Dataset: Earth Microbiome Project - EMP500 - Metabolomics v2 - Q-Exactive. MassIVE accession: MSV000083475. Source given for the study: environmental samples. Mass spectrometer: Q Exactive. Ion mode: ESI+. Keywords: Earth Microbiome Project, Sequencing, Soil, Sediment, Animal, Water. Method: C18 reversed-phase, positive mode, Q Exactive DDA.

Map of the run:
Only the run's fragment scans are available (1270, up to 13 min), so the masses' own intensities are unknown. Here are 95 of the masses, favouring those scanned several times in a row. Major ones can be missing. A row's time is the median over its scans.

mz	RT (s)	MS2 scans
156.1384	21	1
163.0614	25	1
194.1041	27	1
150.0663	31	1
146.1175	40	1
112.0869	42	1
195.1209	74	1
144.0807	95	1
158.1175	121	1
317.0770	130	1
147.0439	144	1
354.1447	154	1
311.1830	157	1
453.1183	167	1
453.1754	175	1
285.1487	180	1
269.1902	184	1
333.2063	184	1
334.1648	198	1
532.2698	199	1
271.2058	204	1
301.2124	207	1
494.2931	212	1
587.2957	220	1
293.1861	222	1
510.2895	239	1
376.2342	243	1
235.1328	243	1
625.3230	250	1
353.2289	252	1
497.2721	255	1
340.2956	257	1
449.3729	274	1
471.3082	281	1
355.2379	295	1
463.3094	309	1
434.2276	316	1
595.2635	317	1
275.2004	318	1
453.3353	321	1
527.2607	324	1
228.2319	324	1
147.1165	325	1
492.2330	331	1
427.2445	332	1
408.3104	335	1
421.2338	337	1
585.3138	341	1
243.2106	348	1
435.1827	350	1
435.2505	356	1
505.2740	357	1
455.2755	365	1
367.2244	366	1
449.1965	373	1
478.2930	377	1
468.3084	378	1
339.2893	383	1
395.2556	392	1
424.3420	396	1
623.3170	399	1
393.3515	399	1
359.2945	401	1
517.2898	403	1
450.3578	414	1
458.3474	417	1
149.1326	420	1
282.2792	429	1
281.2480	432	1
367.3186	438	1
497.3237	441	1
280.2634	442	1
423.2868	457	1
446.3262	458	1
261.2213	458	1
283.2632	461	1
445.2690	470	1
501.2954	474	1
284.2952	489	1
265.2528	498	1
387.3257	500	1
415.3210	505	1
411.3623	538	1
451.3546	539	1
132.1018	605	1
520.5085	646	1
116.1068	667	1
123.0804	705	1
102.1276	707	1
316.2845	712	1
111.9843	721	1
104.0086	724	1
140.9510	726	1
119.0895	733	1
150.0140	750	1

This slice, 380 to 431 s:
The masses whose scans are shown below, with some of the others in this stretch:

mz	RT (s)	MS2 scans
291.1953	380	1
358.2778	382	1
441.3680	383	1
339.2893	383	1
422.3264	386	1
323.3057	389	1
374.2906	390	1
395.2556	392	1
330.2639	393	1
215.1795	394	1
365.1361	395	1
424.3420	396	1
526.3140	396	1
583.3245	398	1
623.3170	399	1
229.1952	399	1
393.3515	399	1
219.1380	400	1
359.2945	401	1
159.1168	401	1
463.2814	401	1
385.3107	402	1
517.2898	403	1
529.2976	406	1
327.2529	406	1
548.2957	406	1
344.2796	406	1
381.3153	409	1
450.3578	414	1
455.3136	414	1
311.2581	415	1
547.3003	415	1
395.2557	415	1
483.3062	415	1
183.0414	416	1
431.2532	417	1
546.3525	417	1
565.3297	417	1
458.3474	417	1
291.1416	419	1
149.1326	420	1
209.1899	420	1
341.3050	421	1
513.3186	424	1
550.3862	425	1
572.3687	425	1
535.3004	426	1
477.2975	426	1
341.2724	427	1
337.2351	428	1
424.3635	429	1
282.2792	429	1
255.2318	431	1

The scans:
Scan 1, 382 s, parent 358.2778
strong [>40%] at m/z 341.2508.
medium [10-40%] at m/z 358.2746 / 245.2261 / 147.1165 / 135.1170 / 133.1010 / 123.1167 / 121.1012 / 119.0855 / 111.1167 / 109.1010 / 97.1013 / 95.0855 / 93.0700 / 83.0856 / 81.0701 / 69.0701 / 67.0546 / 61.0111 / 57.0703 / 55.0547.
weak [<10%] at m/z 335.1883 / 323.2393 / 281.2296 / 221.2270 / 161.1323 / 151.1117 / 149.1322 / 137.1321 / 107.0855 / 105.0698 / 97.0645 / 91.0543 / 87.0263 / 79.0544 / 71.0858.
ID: Mass differences fit NH3 to 341.2508. Formula candidates: C20H40NO2S+, score 0.89. If right, neutral C20H39NO2S, [M+H]+. Under C20H40NO2S+: assigned ions: 341.2508 C20H37O2S+, 323.2393 C20H35OS+, 281.2296 C18H33S+, 245.2261 C18H29+, 221.2270 C16H29+, 161.1323 C12H17+, 151.1117 C10H15O+, 149.1322 C11H17+, 147.1165 C11H15+, 137.1321 C10H17+, 135.1170 C10H15+, 133.1010 C10H13+, 123.1167 C9H15+, 121.1012 C9H13+, 119.0855 C9H11+, 111.1167 C8H15+, 109.1010 C8H13+, 107.0855 C8H11+, 105.0698 C8H9+, 97.1013 C7H13+, 97.0645 C6H9O+, 95.0855 C7H11+, 93.0700 C7H9+, 91.0543 C7H7+, 87.0263 C4H7S+, 83.0856 C6H11+, 81.0701 C6H9+, 79.0544 C6H7+, 71.0858 C5H11+, 69.0701 C5H9+, 67.0546 C5H7+, 61.0111 C2H5S+, 57.0703 C4H9+, 55.0547 C4H7+. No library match.

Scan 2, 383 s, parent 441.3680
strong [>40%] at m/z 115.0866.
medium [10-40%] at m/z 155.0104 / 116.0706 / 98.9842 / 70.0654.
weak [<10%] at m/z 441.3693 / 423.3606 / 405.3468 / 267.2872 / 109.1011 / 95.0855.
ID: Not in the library, but it fragments like FA 17:1 amide of ornithine offset by +58.0419 = +C3H6O. Likely C25H48N2O4, observed as [M+H]+. The scaffold is a hypothesis.
Peaks:
  70.0654 C4H8N+
  95.0855 C7H11+
  109.1011 C8H13+
  115.0866 C5H11N2O+
  116.0706 C5H10NO2+
  405.3468 C25H45N2O2+ (2 H2O lost)
  441.3693 precursor

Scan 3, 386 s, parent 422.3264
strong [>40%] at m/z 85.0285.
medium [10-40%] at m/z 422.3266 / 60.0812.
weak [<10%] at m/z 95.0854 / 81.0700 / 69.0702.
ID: Lipid: CAR 18:3 (C25H43NO4, [M+H]+).
Peaks:
  60.0812 C3H10N+
  69.0702 C5H9+
  81.0700 C6H9+
  85.0285 C4H5O2+
  95.0854 C7H11+
  422.3266 precursor

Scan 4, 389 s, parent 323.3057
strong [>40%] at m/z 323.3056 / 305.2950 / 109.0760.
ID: Ion formula C20H39N2O+; adduct and structure open. (p = 0.99).
Peaks:
  109.0760 C6H9N2+
  305.2950 C20H37N2+ (H2O lost)
  323.3056 precursor

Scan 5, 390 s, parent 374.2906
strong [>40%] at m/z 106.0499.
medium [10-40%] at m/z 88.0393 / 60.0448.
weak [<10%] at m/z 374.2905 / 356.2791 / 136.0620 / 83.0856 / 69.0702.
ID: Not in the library, but it fragments like 3-hydroxyhexadecanoyl serine (CCCCCCCCCCCCCC(O)CC(=O)NC(CO)C(=O)O) offset by +14.0157 = +CH2. That gives C20H39NO5 ([M+H]+). Most simply one more CH2 (methylated form or homolog), position undetermined.
Peaks:
  60.0448 C2H6NO+
  69.0702 C5H9+
  83.0856 C6H11+
  88.0393 C3H6NO2+
  106.0499 C3H8NO3+
  356.2791 C20H38NO4+ (H2O lost)
  374.2905 precursor

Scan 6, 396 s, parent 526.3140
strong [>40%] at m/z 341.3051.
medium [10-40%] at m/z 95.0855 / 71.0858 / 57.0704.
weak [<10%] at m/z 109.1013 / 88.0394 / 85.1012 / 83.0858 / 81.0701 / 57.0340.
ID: Ion formula C24H49NO9P+; adduct and structure open. (p = 1.00). Class: Glycerophospholipids.
Peaks:
  57.0340 C3H5O+
  57.0704 C4H9+
  71.0858 C5H11+
  81.0701 C6H9+
  83.0858 C6H11+
  85.1012 C6H13+
  88.0394 C3H6NO2+
  95.0855 C7H11+
  109.1013 C8H13+
  341.3051 C21H41O3+ (C3H8NO6P lost)

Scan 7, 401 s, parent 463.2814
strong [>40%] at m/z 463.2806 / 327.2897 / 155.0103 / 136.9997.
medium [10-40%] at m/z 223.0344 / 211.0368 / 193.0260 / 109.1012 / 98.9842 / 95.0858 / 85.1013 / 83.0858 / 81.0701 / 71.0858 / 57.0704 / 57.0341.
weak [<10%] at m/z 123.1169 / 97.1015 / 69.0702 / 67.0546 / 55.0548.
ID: Ion formula C23H44O7P+; adduct and structure open. This ion alone may not settle the call. (p = 0.90).
Peaks:
  55.0548 C4H7+
  57.0341 C3H5O+
  57.0704 C4H9+
  67.0546 C5H7+
  69.0702 C5H9+
  71.0858 C5H11+
  81.0701 C6H9+
  83.0858 C6H11+
  85.1013 C6H13+
  95.0858 C7H11+
  97.1015 C7H13+
  98.9842 H4O4P+
  109.1012 C8H13+
  123.1169 C9H15+
  136.9997 C3H6O4P+
  155.0103 C3H8O5P+
  193.0260 C6H10O5P+
  211.0368 C6H12O6P+
  327.2897 C20H39O3+ (C3H5O4P lost)
  463.2806 precursor

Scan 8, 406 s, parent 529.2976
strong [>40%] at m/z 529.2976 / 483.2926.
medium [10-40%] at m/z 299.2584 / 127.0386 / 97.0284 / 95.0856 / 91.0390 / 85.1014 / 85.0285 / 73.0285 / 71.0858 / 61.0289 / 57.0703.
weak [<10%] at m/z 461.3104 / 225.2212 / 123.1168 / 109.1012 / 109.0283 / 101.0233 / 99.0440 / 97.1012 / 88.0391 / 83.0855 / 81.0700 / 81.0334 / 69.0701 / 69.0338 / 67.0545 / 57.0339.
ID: Mass differences fit CH2O2 to 483.2926. Small ions: 127.0386 C6H7O3+, 123.1168 C9H15+, 109.1012 C8H13+, 101.0233 C4H5O3+, 99.0440 C5H7O2+, 97.0284 C5H5O2+, 95.0856 C7H11+, 91.0390 C3H7O3+, 85.1014 C6H13+, 85.0285 C4H5O2+, 83.0855 C6H11+, 81.0700 C6H9+, 73.0285 C3H5O2+, 71.0858 C5H11+, 69.0701 C5H9+, 69.0338 C4H5O+, 61.0289 C2H5O2+, 57.0703 C4H9+, 57.0339 C3H5O+. Formula candidates: C31H45O5S+, score 0.33; C22H45N2O12+, score 0.20. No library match.

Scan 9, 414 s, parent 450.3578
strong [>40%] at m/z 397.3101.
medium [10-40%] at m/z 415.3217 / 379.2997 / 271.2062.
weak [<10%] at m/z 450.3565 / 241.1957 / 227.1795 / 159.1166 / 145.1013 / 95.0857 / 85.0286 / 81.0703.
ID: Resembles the [M+NH4]+ spectrum of trihydroxycholestanoic acid (CC(CCCC(C)C1CCC2C3C(O)CC4CC(O)CCC4(C)C3CC(O)C12C)C(=O)O, m/z 468.3684); the precursor differs by -H2O. Ion formula C27H48NO4+. The scaffold is a hypothesis.
Peaks:
  81.0703 C6H9+
  95.0857 C7H11+
  145.1013 C11H13+
  159.1166 C12H15+
  227.1795 C17H23+
  241.1957 C18H25+
  379.2997 C27H39O+
  397.3101 C27H41O2+ (2 H2O + NH3 lost)
  415.3217 C27H43O3+ (H2O + NH3 lost)
  450.3565 precursor

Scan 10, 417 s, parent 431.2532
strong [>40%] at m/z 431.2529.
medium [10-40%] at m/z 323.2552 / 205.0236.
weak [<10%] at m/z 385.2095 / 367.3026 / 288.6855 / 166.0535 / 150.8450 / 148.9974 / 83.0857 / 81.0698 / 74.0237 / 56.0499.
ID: C20H41NaO6P+; most likely C20H41O6P as [M+Na]+. No structure assigned. (p = 0.99).
Peaks:
  81.0698 C6H9+
  83.0857 C6H11+
  148.9974 C2H7NaO4P+
  205.0236 C5H11NaO5P+
  323.2552 C18H36NaO3+ (C2H5O3P lost)
  431.2529 precursor

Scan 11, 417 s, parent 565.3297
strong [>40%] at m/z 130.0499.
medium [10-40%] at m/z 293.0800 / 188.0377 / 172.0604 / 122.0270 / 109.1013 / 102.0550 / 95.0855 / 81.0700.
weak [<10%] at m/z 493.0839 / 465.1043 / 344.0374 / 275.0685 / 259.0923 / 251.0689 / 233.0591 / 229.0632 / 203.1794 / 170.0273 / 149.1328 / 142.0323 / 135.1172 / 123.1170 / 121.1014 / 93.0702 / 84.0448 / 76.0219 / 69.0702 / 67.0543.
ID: C30H49N2O6S+; most likely C30H48N2O6S as [M+H]+. No structure assigned. (p = 0.88).
Structure candidates for C30H48N2O6S [M+H]+, most likely first:
  0.16 CC(=O)NC(CCC(=O)NC(CSCC=C(C)CCC=C(C)CCC=C(C)CCC=C(C)C)C(=O)O)C(=O)O (in silico)
  0.84 other
Peaks:
  67.0543 C5H7+
  69.0702 C5H9+
  76.0219 C2H6NS+
  81.0700 C6H9+
  84.0448 C4H6NO+
  93.0702 C7H9+
  95.0855 C7H11+
  102.0550 C4H8NO2+
  109.1013 C8H13+
  121.1014 C9H13+
  122.0270 C3H8NO2S+
  123.1170 C9H15+
  130.0499 C5H8NO3+
  135.1172 C10H15+
  142.0323 C6H8NOS+
  149.1328 C11H17+
  170.0273 C7H8NO2S+
  172.0604 C7H10NO4+
  188.0377 C7H10NO3S+
  203.1794 C15H23+
  229.0632 C9H13N2O3S+
  251.0689 C8H15N2O5S+
  259.0923 C10H15N2O6+

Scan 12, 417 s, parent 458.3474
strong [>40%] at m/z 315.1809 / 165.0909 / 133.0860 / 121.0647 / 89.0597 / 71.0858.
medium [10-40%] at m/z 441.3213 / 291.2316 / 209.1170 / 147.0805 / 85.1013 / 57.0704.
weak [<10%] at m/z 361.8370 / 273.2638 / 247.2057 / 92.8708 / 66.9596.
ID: Ion formula C25H48NO6+; adduct and structure open. (p = 1.00).
Peaks:
  57.0704 C4H9+
  71.0858 C5H11+
  85.1013 C6H13+
  121.0647 C8H9O+
  147.0805 C10H11O+
  165.0909 C10H13O2+
  209.1170 C12H17O3+
  247.2057 C17H27O+
  315.1809 C16H27O6+ (C9H21N lost)
  441.3213 C25H45O6+ (NH3 lost)

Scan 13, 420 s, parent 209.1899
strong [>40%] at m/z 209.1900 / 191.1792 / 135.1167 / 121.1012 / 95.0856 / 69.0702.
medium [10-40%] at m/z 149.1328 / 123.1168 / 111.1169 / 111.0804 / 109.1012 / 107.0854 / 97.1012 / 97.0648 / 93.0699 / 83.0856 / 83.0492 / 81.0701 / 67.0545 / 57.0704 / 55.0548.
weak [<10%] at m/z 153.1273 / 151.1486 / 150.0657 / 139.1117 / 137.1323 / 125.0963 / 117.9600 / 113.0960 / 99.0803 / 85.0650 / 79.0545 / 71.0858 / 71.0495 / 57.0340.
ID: FA 14:1, C14H26O2, [M+H-H2O]+ (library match).
Peaks:
  79.0545 C6H7+ (C8H18O lost)
  81.0701 C6H9+ (C8H16O lost)
  83.0492 C5H7O+ (C9H18 lost)
  83.0856 C6H11+ (C8H14O lost)
  85.0650 C5H9O+ (C9H16 lost)
  93.0699 C7H9+ (C7H16O lost)
  95.0856 C7H11+ (C7H14O lost)
  97.0648 C6H9O+ (C8H16 lost)
  97.1012 C7H13+ (C7H12O lost)
  99.0803 C6H11O+ (C8H14 lost)
  107.0854 C8H11+ (C6H14O lost)
  109.1012 C8H13+ (C6H12O lost)
  111.0804 C7H11O+ (C7H14 lost)
  111.1169 C8H15+ (C6H10O lost)
  113.0960 C7H13O+ (C7H12 lost)
  121.1012 C9H13+ (C5H12O lost)
  123.1168 C9H15+ (C5H10O lost)
  125.0963 C8H13O+ (C6H12 lost)
  135.1167 C10H15+ (C4H10O lost)
  137.1323 C10H17+ (C4H8O lost)
  139.1117 C9H15O+ (C5H10 lost)
  149.1328 C11H17+ (C3H8O lost)
  151.1486 C11H19+ (C3H6O lost)
  153.1273 C10H17O+ (C4H8 lost)
  191.1792 C14H23+ (H2O lost)
  209.1900 precursor

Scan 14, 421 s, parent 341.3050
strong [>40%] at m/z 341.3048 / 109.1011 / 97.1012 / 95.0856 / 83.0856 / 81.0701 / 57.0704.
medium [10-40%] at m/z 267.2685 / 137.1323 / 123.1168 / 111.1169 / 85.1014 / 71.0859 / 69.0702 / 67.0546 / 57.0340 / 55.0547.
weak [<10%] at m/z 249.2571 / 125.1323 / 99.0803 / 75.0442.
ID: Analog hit: MG 14:0 | [M+H-H2O]+ | delta +56.0626 | +C4H8. That gives C21H41O3+. Suggests C4H8 more (longer chain). The scaffold is a hypothesis.
Peaks:
  55.0547 C4H7+
  57.0340 C3H5O+
  57.0704 C4H9+
  67.0546 C5H7+
  69.0702 C5H9+
  71.0859 C5H11+
  81.0701 C6H9+
  83.0856 C6H11+
  85.1014 C6H13+
  95.0856 C7H11+
  97.1012 C7H13+
  109.1011 C8H13+
  111.1169 C8H15+
  123.1168 C9H15+
  125.1323 C9H17+
  137.1323 C10H17+
  249.2571 C18H33+ (C3H8O3 lost)
  267.2685 C18H35O+ (C3H6O2 lost)
  341.3048 precursor

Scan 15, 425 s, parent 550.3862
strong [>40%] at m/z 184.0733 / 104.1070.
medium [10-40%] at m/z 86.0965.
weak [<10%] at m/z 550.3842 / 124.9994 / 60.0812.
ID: Fragments are those of a lysophosphatidylcholine. Mass fits LPC 20:1, C28H56NO7P, as [M+H]+.
Peaks:
  60.0812 C3H10N+
  86.0965 C5H12N+
  104.1070 C5H14NO+
  124.9994 C2H6O4P+
  184.0733 C5H15NO4P+
  550.3842 precursor

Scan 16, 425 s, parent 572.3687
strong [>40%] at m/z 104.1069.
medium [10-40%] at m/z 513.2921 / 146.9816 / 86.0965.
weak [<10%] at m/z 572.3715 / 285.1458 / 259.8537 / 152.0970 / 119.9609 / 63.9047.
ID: Elutes with scan 15, and together they fit one molecule, C28H56NO7P, as [M+H]+ there and [M+Na]+ here. The ion is then C28H56NNaO7P+.
Peaks:
  86.0965 C5H12N+
  104.1069 C5H14NO+
  146.9816 C2H5NaO4P+
  572.3715 precursor

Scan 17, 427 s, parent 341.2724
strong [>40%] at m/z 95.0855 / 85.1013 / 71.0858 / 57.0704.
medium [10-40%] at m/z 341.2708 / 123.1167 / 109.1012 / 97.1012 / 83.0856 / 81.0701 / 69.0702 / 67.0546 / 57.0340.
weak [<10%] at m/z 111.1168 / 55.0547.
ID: Small ions: 123.1167 C9H15+, 111.1168 C8H15+, 109.1012 C8H13+, 97.1012 C7H13+, 95.0855 C7H11+, 85.1013 C6H13+, 83.0856 C6H11+, 81.0701 C6H9+, 71.0858 C5H11+, 69.0702 C5H9+, 67.0546 C5H7+, 57.0704 C4H9+, 57.0340 C3H5O+, 55.0547 C4H7+. Formula: undetermined. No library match.

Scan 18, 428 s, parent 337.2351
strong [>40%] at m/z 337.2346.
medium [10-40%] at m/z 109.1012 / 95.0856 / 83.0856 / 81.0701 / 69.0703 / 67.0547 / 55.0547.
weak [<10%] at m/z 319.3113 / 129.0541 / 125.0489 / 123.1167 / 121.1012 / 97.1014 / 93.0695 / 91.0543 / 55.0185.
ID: Ion formula C18H34NaO4+; adduct and structure open. This ion alone may not settle the call. (p = 0.96).
Peaks:
  55.0185 C3H3O+
  55.0547 C4H7+
  67.0547 C5H7+
  69.0703 C5H9+
  81.0701 C6H9+
  83.0856 C6H11+
  91.0543 C7H7+
  93.0695 C7H9+
  95.0856 C7H11+
  97.1014 C7H13+
  109.1012 C8H13+
  121.1012 C9H13+
  123.1167 C9H15+
  129.0541 C6H9O3+
  337.2346 precursor

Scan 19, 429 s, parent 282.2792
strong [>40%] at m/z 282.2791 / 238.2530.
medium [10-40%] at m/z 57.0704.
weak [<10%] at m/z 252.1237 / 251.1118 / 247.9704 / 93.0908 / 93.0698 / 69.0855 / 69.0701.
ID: C18H36NO+; most likely C18H35NO as [M+H]+. No structure assigned. (p = 0.84).
Peaks:
  57.0704 C4H9+
  69.0701 C5H9+
  93.0698 C7H9+
  238.2530 C16H32N+ (C2H4O lost)
  282.2791 precursor

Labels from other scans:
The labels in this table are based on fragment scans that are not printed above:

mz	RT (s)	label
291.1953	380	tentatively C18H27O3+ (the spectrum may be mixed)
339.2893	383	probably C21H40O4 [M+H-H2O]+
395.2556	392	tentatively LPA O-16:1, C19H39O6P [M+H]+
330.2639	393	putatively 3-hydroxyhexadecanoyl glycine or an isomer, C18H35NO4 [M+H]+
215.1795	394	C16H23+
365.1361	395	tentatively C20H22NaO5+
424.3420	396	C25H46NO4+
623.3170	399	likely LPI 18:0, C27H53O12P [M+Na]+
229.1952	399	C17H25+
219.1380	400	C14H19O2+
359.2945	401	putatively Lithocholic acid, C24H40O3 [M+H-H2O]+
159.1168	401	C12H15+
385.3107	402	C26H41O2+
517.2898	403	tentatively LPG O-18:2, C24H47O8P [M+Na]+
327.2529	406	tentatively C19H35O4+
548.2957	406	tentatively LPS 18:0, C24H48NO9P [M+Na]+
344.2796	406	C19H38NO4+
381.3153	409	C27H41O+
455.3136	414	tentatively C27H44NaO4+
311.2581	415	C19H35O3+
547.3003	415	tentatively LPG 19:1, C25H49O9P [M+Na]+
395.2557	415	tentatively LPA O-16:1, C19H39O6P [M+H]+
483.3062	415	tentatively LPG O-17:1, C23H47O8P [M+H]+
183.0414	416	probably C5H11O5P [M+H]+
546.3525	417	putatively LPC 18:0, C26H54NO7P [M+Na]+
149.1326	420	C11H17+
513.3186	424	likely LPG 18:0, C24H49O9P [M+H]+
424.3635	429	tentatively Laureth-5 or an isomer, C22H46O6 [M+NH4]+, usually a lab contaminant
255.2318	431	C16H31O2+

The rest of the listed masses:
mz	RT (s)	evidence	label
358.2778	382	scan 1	unassigned
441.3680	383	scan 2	probably C25H48N2O4 [M+H]+
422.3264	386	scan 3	CAR 18:3, C25H43NO4 [M+H]+
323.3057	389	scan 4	C20H39N2O+
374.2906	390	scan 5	probably C20H39NO5 [M+H]+
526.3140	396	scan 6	C24H49NO9P+
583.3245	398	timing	probably [M+H-H2O]+ of the molecule that gives 623.3170 (likely LPI 18:0)
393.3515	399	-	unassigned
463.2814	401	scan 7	probably C23H44O7P+
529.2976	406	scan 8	unassigned
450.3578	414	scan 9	C27H48NO4+
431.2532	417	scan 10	probably C20H41O6P [M+Na]+
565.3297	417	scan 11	probably C30H48N2O6S [M+H]+
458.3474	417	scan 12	C25H48NO6+
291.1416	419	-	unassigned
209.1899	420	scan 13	putatively FA 14:1, C14H26O2 [M+H-H2O]+
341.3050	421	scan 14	C21H41O3+
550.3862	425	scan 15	LPC 20:1, C28H56NO7P [M+H]+
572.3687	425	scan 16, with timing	probably [M+Na]+ of the molecule that gives 550.3862 (LPC 20:1)
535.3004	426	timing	probably [M+Na]+ of the molecule that gives 513.3186 (likely LPG 18:0)
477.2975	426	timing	probably [M+H-2H2O]+ of the molecule that gives 513.3186 (likely LPG 18:0)
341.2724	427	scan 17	unassigned
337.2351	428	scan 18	probably C18H34NaO4+
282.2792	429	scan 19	probably C18H35NO [M+H]+

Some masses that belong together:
- At 399 s, 2 masses probably come from one molecule, likely LPI 18:0 (C27H53O12P): 623.3170 [M+Na]+ and 583.3245 [M+H-H2O]+.
- At 424 s, 3 masses probably come from one molecule, likely LPG 18:0 (C24H49O9P): 513.3186 [M+H]+, 535.3004 [M+Na]+ and 477.2975 [M+H-2H2O]+.
- At 425 s, 2 masses probably come from one molecule, LPC 20:1 (C28H56NO7P): 550.3862 [M+H]+ and 572.3687 [M+Na]+.